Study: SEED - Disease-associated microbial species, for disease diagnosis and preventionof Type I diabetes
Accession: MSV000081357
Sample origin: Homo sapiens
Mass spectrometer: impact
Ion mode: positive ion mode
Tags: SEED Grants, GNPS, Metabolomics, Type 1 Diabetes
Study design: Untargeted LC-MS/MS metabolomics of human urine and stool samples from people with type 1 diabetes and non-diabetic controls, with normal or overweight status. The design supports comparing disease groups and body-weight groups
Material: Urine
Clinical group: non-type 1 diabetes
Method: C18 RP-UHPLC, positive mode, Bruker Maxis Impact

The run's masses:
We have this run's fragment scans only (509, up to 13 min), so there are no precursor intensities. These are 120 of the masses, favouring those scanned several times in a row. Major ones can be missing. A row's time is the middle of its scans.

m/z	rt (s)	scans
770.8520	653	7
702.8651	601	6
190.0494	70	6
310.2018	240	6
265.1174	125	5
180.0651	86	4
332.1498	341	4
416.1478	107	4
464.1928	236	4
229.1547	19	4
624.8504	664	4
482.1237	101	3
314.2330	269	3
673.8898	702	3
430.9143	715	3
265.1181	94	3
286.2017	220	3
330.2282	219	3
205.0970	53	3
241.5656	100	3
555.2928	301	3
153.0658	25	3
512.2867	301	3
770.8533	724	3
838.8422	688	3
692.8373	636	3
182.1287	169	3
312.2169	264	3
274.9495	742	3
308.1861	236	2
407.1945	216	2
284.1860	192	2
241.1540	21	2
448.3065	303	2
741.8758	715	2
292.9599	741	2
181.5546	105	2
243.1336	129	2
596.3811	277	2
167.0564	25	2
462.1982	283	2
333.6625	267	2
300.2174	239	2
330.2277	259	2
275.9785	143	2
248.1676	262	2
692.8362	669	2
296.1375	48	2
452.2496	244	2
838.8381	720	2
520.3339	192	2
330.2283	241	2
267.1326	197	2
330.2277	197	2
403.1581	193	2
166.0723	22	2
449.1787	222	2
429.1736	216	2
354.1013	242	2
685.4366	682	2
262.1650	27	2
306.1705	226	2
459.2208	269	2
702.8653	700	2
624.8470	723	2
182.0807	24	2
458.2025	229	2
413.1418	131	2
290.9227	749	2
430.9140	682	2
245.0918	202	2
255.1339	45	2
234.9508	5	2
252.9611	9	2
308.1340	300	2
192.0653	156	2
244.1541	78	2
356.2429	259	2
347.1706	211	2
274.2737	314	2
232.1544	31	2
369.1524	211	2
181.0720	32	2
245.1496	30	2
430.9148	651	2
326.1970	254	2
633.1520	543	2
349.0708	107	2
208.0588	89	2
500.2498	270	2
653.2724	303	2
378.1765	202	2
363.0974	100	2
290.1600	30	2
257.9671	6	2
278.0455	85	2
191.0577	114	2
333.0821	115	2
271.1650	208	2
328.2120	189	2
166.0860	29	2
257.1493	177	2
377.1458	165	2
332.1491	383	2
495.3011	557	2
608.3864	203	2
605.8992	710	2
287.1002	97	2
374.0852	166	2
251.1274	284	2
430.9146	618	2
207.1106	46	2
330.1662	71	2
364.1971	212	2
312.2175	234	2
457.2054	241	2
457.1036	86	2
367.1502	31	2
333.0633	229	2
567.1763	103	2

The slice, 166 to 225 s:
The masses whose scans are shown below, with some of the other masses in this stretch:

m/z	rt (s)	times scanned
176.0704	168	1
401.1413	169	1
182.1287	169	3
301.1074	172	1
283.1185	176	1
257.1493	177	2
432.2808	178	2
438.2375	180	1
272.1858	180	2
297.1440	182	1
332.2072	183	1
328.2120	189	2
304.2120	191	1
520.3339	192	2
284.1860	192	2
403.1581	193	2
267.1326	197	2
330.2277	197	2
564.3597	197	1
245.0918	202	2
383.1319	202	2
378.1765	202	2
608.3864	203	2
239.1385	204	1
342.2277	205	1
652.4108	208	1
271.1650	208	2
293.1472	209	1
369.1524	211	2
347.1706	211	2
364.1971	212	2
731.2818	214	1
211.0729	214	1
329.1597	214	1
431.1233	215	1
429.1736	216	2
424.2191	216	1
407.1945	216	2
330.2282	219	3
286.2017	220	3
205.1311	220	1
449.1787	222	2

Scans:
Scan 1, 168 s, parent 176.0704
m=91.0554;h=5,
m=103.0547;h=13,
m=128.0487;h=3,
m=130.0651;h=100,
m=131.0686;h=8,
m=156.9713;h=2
[M+H]+ of C10H9NO2; best candidate, uncertain: Indole-3-acetic acid, O=C(O)Cc1c[nH]c2ccccc12. Confidence 0.54. Class: Indoles and derivatives.
Candidates for C10H9NO2 [M+H]+, with the chance of each: Indole-3-acetic acid, O=C(O)Cc1c[nH]c2ccccc12 (0.54); something else (0.46)
Fragment ions: 103.0547 C8H7+ (C2H3NO2 lost); 130.0651 C9H8N+ (CH2O2 lost)

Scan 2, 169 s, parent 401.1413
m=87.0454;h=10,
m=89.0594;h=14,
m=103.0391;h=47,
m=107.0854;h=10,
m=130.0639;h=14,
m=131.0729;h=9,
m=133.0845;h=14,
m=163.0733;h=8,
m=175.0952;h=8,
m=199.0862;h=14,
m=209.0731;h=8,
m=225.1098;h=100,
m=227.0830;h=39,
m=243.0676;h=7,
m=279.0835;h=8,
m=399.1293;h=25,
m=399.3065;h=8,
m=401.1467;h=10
Ion C16H26NaO10+, likely [M+Na]+ of C16H26O10; structure open. Another ion of the same compound would help confirm this. Confidence 0.86.
Fragment ions: 89.0594 C4H9O2+; 103.0391 C4H7O3+; 107.0854 C8H11+; 163.0733 C8H12NaO2+; 225.1098 C10H18NaO4+; 279.0835 C12H16NaO6+

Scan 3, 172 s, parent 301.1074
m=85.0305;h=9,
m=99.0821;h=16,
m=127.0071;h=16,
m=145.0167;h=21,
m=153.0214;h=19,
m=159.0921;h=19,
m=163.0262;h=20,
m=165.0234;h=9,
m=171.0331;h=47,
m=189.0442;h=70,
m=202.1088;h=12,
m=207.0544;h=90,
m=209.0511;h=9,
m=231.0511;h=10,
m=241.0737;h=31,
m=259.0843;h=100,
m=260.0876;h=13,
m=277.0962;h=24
No confident formula. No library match.

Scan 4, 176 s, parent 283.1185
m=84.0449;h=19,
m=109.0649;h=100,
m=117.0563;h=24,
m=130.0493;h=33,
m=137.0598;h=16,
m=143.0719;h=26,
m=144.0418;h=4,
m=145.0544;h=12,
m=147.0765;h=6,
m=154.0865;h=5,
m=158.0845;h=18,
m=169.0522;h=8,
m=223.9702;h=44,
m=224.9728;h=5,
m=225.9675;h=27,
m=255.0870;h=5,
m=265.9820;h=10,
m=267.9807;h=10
Neutral losses: C6H10O4 to 137.0598. Fragments with one fitting formula: 154.0865 C8H12NO2+, 84.0449 C4H6NO+. Possible markers: 84.0449 (glutamate or glutamine fragment). No confident formula. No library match.

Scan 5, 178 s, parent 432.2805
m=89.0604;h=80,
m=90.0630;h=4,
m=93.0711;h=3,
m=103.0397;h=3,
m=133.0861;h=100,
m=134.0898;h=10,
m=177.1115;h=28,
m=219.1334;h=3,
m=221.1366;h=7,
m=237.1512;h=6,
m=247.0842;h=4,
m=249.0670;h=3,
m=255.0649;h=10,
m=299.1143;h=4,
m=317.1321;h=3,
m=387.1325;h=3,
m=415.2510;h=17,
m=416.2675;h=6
[M+NH4]+ of C18H38O10, probably Nonaethylene glycol, OCCOCCOCCOCCOCCOCCOCCOCCOCCO. Confidence 0.84. Class: Organooxygen compounds.
Candidates for C18H38O10 [M+NH4]+, with the chance of each: Nonaethylene glycol, OCCOCCOCCOCCOCCOCCOCCOCCOCCO (0.84); something else (0.16)
Fragment ions: 89.0604 C4H9O2+ (piece *CCOCCO); 133.0861 C6H13O3+ (piece *CCOCCOCCO); 177.1115 C8H17O4+ (piece *CCOCCOCCOCCO); 415.2510 C18H39O10+ (NH3 lost)

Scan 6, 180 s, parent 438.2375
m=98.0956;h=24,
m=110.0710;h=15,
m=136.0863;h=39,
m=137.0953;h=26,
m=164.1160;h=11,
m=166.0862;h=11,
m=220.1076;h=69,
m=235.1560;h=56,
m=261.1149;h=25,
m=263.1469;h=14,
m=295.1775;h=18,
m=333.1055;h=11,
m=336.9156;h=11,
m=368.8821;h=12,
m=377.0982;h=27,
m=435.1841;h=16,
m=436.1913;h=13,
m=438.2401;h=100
Fragments with one fitting formula: 136.0863 C7H10N3+, 98.0956 C6H12N+. No confident formula. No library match.

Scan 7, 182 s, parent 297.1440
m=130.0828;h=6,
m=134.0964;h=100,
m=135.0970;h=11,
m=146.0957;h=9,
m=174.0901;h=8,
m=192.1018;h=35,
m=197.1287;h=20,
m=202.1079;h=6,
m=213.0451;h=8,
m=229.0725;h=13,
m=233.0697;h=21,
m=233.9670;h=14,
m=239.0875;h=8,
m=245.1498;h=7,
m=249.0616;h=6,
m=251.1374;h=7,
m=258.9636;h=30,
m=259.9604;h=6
Ion C14H21N2O5+, likely [M+H]+ of C14H20N2O5; structure open. This scan alone may not settle the call. Confidence 0.89.
Candidates for C14H20N2O5 [M+H]+, with the chance of each: CC(=O)NC(CCCCn1cccc1C(=O)CO)C(=O)O (in silico) (0.09); CC(=O)NC(CCCCn1c(C=O)ccc1CO)C(=O)O (in silico) (0.03); something else (0.88)
Fragment ions: 134.0964 C9H12N+; 146.0957 C10H12N+; 192.1018 C11H14NO2+; 197.1287 C10H17N2O2+; 202.1079 C9H16NO4+ (C5H5NO lost); 229.0725 C13H11NO3+•; 233.0697 C12H11NO4+•; 251.1374 C13H19N2O3+ (CH2O2 lost)

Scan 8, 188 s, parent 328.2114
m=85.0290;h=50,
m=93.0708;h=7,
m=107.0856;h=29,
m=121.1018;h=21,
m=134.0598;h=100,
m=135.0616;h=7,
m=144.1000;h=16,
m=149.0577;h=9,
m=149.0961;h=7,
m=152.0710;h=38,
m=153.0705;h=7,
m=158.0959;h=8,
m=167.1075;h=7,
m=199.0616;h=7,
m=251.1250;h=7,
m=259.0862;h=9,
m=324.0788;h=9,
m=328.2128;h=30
Ion formula probably C17H30NO5+. Confidence 0.89. Class: Fatty Acyls. This scan alone may not settle the call.
Fragment ions: 85.0290 C4H5O2+; 93.0708 C7H9+; 107.0856 C8H11+; 121.1018 C9H13+; 134.0598 C8H8NO+; 149.0961 C10H13O+; 152.0710 C8H10NO2+; 153.0705 C12H9+; 158.0959 C11H12N+; 167.1075 C10H15O2+; 328.2128 C17H30NO5+ (precursor)

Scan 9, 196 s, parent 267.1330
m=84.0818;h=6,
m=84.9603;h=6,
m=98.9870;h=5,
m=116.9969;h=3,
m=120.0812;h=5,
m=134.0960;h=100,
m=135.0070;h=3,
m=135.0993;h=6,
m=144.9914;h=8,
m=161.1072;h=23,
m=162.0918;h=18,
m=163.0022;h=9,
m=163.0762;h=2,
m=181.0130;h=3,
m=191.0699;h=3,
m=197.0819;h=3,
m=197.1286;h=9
Ion C13H19N2O4+, likely [M+H]+ of C13H18N2O4; structure open. This scan alone may not settle the call. Confidence 0.78.
Candidates for C13H18N2O4 [M+H]+, with the chance of each: CC(=O)NC(CCCCn1cccc1C=O)C(=O)O (in silico) (0.16); something else (0.84)
Fragment ions: 84.0818 C5H10N+; 120.0812 C8H10N+; 134.0960 C9H12N+; 161.1072 C10H13N2+; 162.0918 C10H12NO+; 197.1286 C10H17N2O2+ (C3H2O2 lost)

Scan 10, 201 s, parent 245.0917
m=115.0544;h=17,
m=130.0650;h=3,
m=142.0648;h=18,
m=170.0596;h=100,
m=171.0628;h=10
Ion C13H13N2O3+, likely [M+H]+ of C13H12N2O3; structure open. Confidence 1.00. Class: Carboxylic acids and derivatives.
Fragment ions: 115.0544 C9H7+; 142.0648 C10H8N+; 170.0596 C11H8NO+ (C2H5NO2 lost)

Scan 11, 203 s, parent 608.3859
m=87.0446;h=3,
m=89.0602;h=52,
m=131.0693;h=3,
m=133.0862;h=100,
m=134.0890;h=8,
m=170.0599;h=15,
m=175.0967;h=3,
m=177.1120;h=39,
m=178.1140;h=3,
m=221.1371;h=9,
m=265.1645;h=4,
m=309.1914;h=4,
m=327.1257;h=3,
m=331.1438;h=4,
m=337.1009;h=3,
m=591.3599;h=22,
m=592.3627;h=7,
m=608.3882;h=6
C26H54O14, [M+NH4]+: HO-PEG13-OH or an isomer (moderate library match). OCCOCCOCCOCCOCCOCCOCCOCCOCCOCCOCCOCCOCCO.
Fragment ions: 87.0446 C4H7O2+; 89.0602 C4H9O2+; 133.0862 C6H13O3+; 177.1120 C8H17O4+; 221.1371 C10H21O5+; 265.1645 C12H25O6+; 309.1914 C14H29O7+; 608.3882 C26H58NO14+ (precursor)

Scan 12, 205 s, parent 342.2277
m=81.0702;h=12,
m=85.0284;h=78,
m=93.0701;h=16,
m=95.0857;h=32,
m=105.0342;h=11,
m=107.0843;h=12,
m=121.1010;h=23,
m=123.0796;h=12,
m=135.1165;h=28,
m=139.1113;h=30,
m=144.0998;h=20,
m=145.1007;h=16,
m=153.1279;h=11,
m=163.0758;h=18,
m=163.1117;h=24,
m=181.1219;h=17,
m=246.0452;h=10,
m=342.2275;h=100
A weak lead: CAR 11:2;O, C18H31NO5, [M+H]+. Confidence 0.72.
Fragment ions: 81.0702 C6H9+; 85.0284 C4H5O2+; 93.0701 C7H9+; 95.0857 C7H11+; 105.0342 C7H5O+; 121.1010 C9H13+; 123.0796 C8H11O+; 135.1165 C10H15+; 139.1113 C9H15O+; 145.1007 C11H13+; 153.1279 C10H17O+; 163.0758 C10H11O2+; 163.1117 C11H15O+; 181.1219 C11H17O2+; 342.2275 C18H32NO5+ (precursor)

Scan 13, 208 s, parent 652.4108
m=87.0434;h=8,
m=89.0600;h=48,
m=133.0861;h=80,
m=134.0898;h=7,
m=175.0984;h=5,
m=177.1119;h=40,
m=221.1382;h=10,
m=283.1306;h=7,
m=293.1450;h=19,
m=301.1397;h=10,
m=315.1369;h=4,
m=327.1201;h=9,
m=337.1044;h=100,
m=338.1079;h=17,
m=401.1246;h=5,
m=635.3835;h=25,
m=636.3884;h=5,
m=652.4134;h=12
Ion formula C28H62NO15+; adduct and structure open. Confidence 0.98. Class: Organooxygen compounds.
Fragment ions: 87.0434 C4H7O2+; 89.0600 C4H9O2+; 133.0861 C6H13O3+; 177.1119 C8H17O4+; 221.1382 C10H21O5+; 315.1369 C22H19O2+; 635.3835 C28H59O15+ (NH3 lost); 652.4134 C28H62NO15+ (precursor)

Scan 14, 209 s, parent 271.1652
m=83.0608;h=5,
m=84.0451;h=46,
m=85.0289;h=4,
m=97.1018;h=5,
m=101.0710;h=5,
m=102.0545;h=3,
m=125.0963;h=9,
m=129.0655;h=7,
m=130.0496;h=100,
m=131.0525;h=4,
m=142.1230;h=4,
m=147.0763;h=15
Ion C13H23N2O4+, likely [M+H]+ of C13H22N2O4; structure open. Confidence 0.94.
Fragment ions: 83.0608 C4H7N2+; 84.0451 C4H6NO+; 97.1018 C7H13+; 101.0710 C4H9N2O+; 125.0963 C8H13O+; 129.0655 C5H9N2O2+; 130.0496 C5H8NO3+; 147.0763 C5H11N2O3+

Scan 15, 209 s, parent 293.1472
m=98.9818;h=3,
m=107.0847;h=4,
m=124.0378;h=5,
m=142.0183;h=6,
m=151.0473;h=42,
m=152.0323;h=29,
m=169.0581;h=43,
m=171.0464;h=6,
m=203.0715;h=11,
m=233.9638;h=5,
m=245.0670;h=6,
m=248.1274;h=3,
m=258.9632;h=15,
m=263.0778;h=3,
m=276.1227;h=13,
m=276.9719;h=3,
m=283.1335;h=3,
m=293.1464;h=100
Comes out with scan 14, and the two masses fit one molecule, C13H22N2O4, as [M+H]+ there and [M+Na]+ here. The ion is then C13H22N2NaO4+.
Fragment ions: 107.0847 C8H11+; 124.0378 C4H7NNaO2+; 151.0473 C5H8N2NaO2+; 152.0323 C5H7NNaO3+; 169.0581 C5H10N2NaO3+; 293.1464 C13H22N2NaO4+ (precursor)

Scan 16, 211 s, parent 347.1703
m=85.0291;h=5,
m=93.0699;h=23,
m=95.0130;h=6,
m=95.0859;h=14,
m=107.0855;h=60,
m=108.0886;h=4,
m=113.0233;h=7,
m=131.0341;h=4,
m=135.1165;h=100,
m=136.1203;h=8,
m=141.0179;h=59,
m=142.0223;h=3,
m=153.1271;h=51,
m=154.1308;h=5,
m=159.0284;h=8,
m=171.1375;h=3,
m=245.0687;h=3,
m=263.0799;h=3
Ion C16H27O8+, likely [M+H]+ of C16H26O8; structure open. Confidence 0.86.
Fragment ions: 85.0291 C4H5O2+; 93.0699 C7H9+; 95.0130 C5H3O2+; 95.0859 C7H11+; 107.0855 C8H11+; 113.0233 C5H5O3+; 131.0341 C5H7O4+; 135.1165 C10H15+; 141.0179 C6H5O4+; 153.1271 C10H17O+; 159.0284 C6H7O5+

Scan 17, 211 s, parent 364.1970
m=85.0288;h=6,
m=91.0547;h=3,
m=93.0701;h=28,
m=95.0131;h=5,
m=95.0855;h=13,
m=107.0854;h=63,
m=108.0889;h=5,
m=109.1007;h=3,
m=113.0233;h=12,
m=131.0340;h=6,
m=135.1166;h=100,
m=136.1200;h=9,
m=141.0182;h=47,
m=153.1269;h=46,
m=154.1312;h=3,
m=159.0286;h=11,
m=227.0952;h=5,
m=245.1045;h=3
Elutes with scan 16, and together they fit one molecule, C16H26O8, as [M+H]+ there and [M+NH4]+ here. That would make the ion C16H30NO8+.
Fragment ions: 85.0288 C4H5O2+; 93.0701 C7H9+; 95.0131 C5H3O2+; 95.0855 C7H11+; 107.0854 C8H11+; 113.0233 C5H5O3+; 131.0340 C5H7O4+; 135.1166 C10H15+; 141.0182 C6H5O4+; 153.1269 C10H17O+; 159.0286 C6H7O5+

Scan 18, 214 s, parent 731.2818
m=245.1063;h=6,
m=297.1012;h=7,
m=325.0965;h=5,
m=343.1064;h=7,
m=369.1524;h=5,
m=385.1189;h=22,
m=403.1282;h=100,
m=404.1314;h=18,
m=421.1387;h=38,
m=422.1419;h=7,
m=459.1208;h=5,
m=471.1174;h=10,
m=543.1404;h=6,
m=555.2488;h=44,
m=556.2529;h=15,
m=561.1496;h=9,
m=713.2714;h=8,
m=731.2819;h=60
Neutral losses: C6H8O6 to 555.2488. Tentative formulas, best first: C39H43N2O12+ 0.21. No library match.

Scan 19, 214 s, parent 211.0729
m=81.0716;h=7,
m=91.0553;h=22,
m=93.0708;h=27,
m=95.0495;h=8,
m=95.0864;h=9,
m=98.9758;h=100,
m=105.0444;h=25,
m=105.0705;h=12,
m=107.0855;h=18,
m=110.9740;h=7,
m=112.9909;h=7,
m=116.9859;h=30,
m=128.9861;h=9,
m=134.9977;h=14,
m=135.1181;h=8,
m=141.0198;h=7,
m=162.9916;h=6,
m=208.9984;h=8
Fragments with one fitting formula: 107.0855 C8H11+, 105.0705 C8H9+, 105.0444 C6H5N2+, 95.0495 C6H7O+, 93.0708 C7H9+. No confident formula. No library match.

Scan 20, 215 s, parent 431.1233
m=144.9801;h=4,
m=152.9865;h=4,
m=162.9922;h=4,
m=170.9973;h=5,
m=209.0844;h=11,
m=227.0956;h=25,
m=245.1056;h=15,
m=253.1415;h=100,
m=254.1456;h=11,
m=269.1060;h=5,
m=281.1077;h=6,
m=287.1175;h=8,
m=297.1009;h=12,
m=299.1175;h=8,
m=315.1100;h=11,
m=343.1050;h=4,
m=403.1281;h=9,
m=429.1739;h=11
Likely metal adduct ion. This scan alone may not settle the call. Confidence 0.73.

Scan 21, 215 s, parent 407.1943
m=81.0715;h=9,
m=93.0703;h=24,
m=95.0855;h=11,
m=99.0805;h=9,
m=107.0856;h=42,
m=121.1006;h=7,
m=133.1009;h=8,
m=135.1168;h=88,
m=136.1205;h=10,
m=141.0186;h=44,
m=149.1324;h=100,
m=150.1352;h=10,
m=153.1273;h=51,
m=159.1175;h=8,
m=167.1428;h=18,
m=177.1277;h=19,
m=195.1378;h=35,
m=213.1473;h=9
Ion C18H31O10+, likely [M+H]+ of C18H30O10; structure open. Confidence 0.92.
Fragment ions: 93.0703 C7H9+; 95.0855 C7H11+; 99.0805 C6H11O+; 107.0856 C8H11+; 121.1006 C9H13+; 133.1009 C10H13+; 135.1168 C10H15+; 141.0186 C6H5O4+; 149.1324 C11H17+; 153.1273 C10H17O+; 159.1175 C12H15+; 167.1428 C11H19O+; 177.1277 C12H17O+; 195.1378 C12H19O2+; 213.1473 C12H21O3+

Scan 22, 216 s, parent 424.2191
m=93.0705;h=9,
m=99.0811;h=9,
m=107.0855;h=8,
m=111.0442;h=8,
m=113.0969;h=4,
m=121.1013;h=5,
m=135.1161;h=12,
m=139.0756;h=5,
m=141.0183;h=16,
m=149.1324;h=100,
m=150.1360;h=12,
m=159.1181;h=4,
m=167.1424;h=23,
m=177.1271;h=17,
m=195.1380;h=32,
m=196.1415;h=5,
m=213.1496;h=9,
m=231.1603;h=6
Elutes with scan 21, and together they fit one molecule, C18H30O10, as [M+H]+ there and [M+NH4]+ here. So this ion is probably C18H34NO10+.
Fragment ions: 93.0705 C7H9+; 99.0811 C6H11O+; 107.0855 C8H11+; 111.0442 C6H7O2+; 113.0969 C7H13O+; 121.1013 C9H13+; 135.1161 C10H15+; 139.0756 C8H11O2+; 141.0183 C6H5O4+; 149.1324 C11H17+; 167.1424 C11H19O+; 177.1271 C12H17O+; 195.1380 C12H19O2+; 213.1496 C12H21O3+; 231.1603 C12H23O4+

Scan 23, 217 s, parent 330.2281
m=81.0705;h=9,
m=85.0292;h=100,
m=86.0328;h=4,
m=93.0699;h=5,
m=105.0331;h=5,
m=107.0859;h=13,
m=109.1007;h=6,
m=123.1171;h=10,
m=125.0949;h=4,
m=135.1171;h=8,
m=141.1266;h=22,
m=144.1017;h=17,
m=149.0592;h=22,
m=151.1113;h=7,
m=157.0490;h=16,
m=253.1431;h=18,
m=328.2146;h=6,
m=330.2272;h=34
acylcarnitine; CAR 10:1;O; C17H31NO5; [M+H]+.
Fragment ions: 81.0705 C6H9+; 85.0292 C4H5O2+; 93.0699 C7H9+; 105.0331 C7H5O+; 107.0859 C8H11+; 109.1007 C8H13+; 123.1171 C9H15+; 135.1171 C10H15+; 141.1266 C9H17O+; 144.1017 C7H14NO2+; 149.0592 C9H9O2+; 151.1113 C10H15O+; 157.0490 C7H9O4+; 253.1431 C14H21O4+; 330.2272 C17H32NO5+ (precursor)

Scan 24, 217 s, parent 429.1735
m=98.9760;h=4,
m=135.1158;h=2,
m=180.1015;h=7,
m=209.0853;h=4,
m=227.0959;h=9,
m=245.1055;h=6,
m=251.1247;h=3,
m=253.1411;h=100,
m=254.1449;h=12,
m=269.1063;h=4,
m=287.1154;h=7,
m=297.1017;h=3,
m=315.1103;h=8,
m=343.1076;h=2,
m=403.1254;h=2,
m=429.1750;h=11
Elutes with scan 21, and together they fit one molecule, C18H30O10, as [M+H]+ there and [M+Na]+ here. The ion is then C18H30NaO10+.
Fragment ions: 253.1411 C12H22NaO4+; 429.1750 C18H30NaO10+ (precursor)

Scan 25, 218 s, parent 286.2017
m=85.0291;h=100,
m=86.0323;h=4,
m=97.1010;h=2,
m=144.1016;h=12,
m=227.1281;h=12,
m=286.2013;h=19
Ion formula C15H28NO4+; adduct and structure open. Confidence 1.00. Class: Fatty Acyls.
Fragment ions: 85.0291 C4H5O2+; 144.1016 C7H14NO2+; 227.1281 C12H19O4+ (C3H9N lost); 286.2013 C15H28NO4+ (precursor)

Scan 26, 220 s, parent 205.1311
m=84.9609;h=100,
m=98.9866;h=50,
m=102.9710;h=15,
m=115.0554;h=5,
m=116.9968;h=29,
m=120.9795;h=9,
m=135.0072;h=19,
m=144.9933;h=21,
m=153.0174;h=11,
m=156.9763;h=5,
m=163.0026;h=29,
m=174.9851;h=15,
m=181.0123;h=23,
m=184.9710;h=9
Likely inorganic or metal-containing ion. This scan alone may not settle the call. Confidence 0.77.

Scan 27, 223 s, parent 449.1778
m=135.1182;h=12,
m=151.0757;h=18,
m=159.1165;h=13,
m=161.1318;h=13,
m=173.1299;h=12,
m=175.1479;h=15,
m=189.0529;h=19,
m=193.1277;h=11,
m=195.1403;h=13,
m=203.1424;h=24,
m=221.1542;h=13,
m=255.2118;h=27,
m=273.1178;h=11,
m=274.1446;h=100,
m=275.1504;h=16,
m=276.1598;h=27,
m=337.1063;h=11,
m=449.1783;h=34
Fragments with one fitting formula: 161.1318 C12H17+, 159.1165 C12H15+. No confident formula. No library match.

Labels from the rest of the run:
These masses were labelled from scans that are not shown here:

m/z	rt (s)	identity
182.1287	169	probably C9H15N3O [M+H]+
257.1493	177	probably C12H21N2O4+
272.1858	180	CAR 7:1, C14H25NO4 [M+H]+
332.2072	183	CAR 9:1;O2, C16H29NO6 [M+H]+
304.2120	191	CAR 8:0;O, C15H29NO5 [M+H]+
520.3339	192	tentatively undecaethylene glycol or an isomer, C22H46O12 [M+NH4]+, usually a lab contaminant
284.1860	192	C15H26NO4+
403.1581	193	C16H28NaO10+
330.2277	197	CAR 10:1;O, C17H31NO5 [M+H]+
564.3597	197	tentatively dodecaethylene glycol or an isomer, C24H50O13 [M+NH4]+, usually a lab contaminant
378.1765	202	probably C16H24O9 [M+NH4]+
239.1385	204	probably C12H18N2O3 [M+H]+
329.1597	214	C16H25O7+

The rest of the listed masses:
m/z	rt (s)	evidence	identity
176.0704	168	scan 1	tentatively Indole-3-acetic acid, C10H9NO2 [M+H]+
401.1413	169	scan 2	probably C16H26O10 [M+Na]+
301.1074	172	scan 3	unknown
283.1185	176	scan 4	unknown
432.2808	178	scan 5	likely Nonaethylene glycol, C18H38O10 [M+NH4]+, usually a lab contaminant
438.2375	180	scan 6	unknown
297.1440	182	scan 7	probably C14H20N2O5 [M+H]+
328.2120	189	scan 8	tentatively C17H30NO5+
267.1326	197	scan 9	probably C13H18N2O4 [M+H]+
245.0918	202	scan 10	probably C13H12N2O3 [M+H]+
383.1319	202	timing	probably [M+Na]+ of the molecule that gives 378.1765 (C16H24O9)
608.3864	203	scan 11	tentatively HO-PEG13-OH or an isomer, C26H54O14 [M+NH4]+, usually a lab contaminant
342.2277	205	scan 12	tentatively CAR 11:2;O, C18H31NO5 [M+H]+
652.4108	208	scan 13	C28H62NO15+
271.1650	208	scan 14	probably C13H22N2O4 [M+H]+
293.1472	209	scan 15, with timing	probably [M+Na]+ of the molecule that gives 271.1650 (C13H22N2O4)
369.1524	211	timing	probably [M+Na]+ of the molecule that gives 347.1706 (C16H26O8)
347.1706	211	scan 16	probably C16H26O8 [M+H]+
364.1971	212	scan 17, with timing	probably [M+NH4]+ of the molecule that gives 347.1706 (C16H26O8)
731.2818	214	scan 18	unknown
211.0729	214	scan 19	unknown
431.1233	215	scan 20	probably a metal adduct ion
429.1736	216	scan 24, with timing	probably [M+Na]+ of the molecule that gives 407.1945 (C18H30O10)
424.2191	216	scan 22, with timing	probably [M+NH4]+ of the molecule that gives 407.1945 (C18H30O10)
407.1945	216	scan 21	probably C18H30O10 [M+H]+
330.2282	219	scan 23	CAR 10:1;O, C17H31NO5 [M+H]+
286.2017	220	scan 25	C15H28NO4+
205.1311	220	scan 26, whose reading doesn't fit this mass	unknown
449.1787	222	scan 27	unknown

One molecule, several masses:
- At 202 s, 2 masses probably come from one molecule, C16H24O9: 378.1765 [M+NH4]+ and 383.1319 [M+Na]+.
- At 208 s, 2 masses probably come from one molecule, C13H22N2O4: 271.1650 [M+H]+ and 293.1472 [M+Na]+.
- At 211 s, 3 masses probably come from one molecule, C16H26O8: 347.1706 [M+H]+, 369.1524 [M+Na]+ and 364.1971 [M+NH4]+.
- At 216 s, 3 masses probably come from one molecule, C18H30O10: 407.1945 [M+H]+, 429.1736 [M+Na]+ and 424.2191 [M+NH4]+.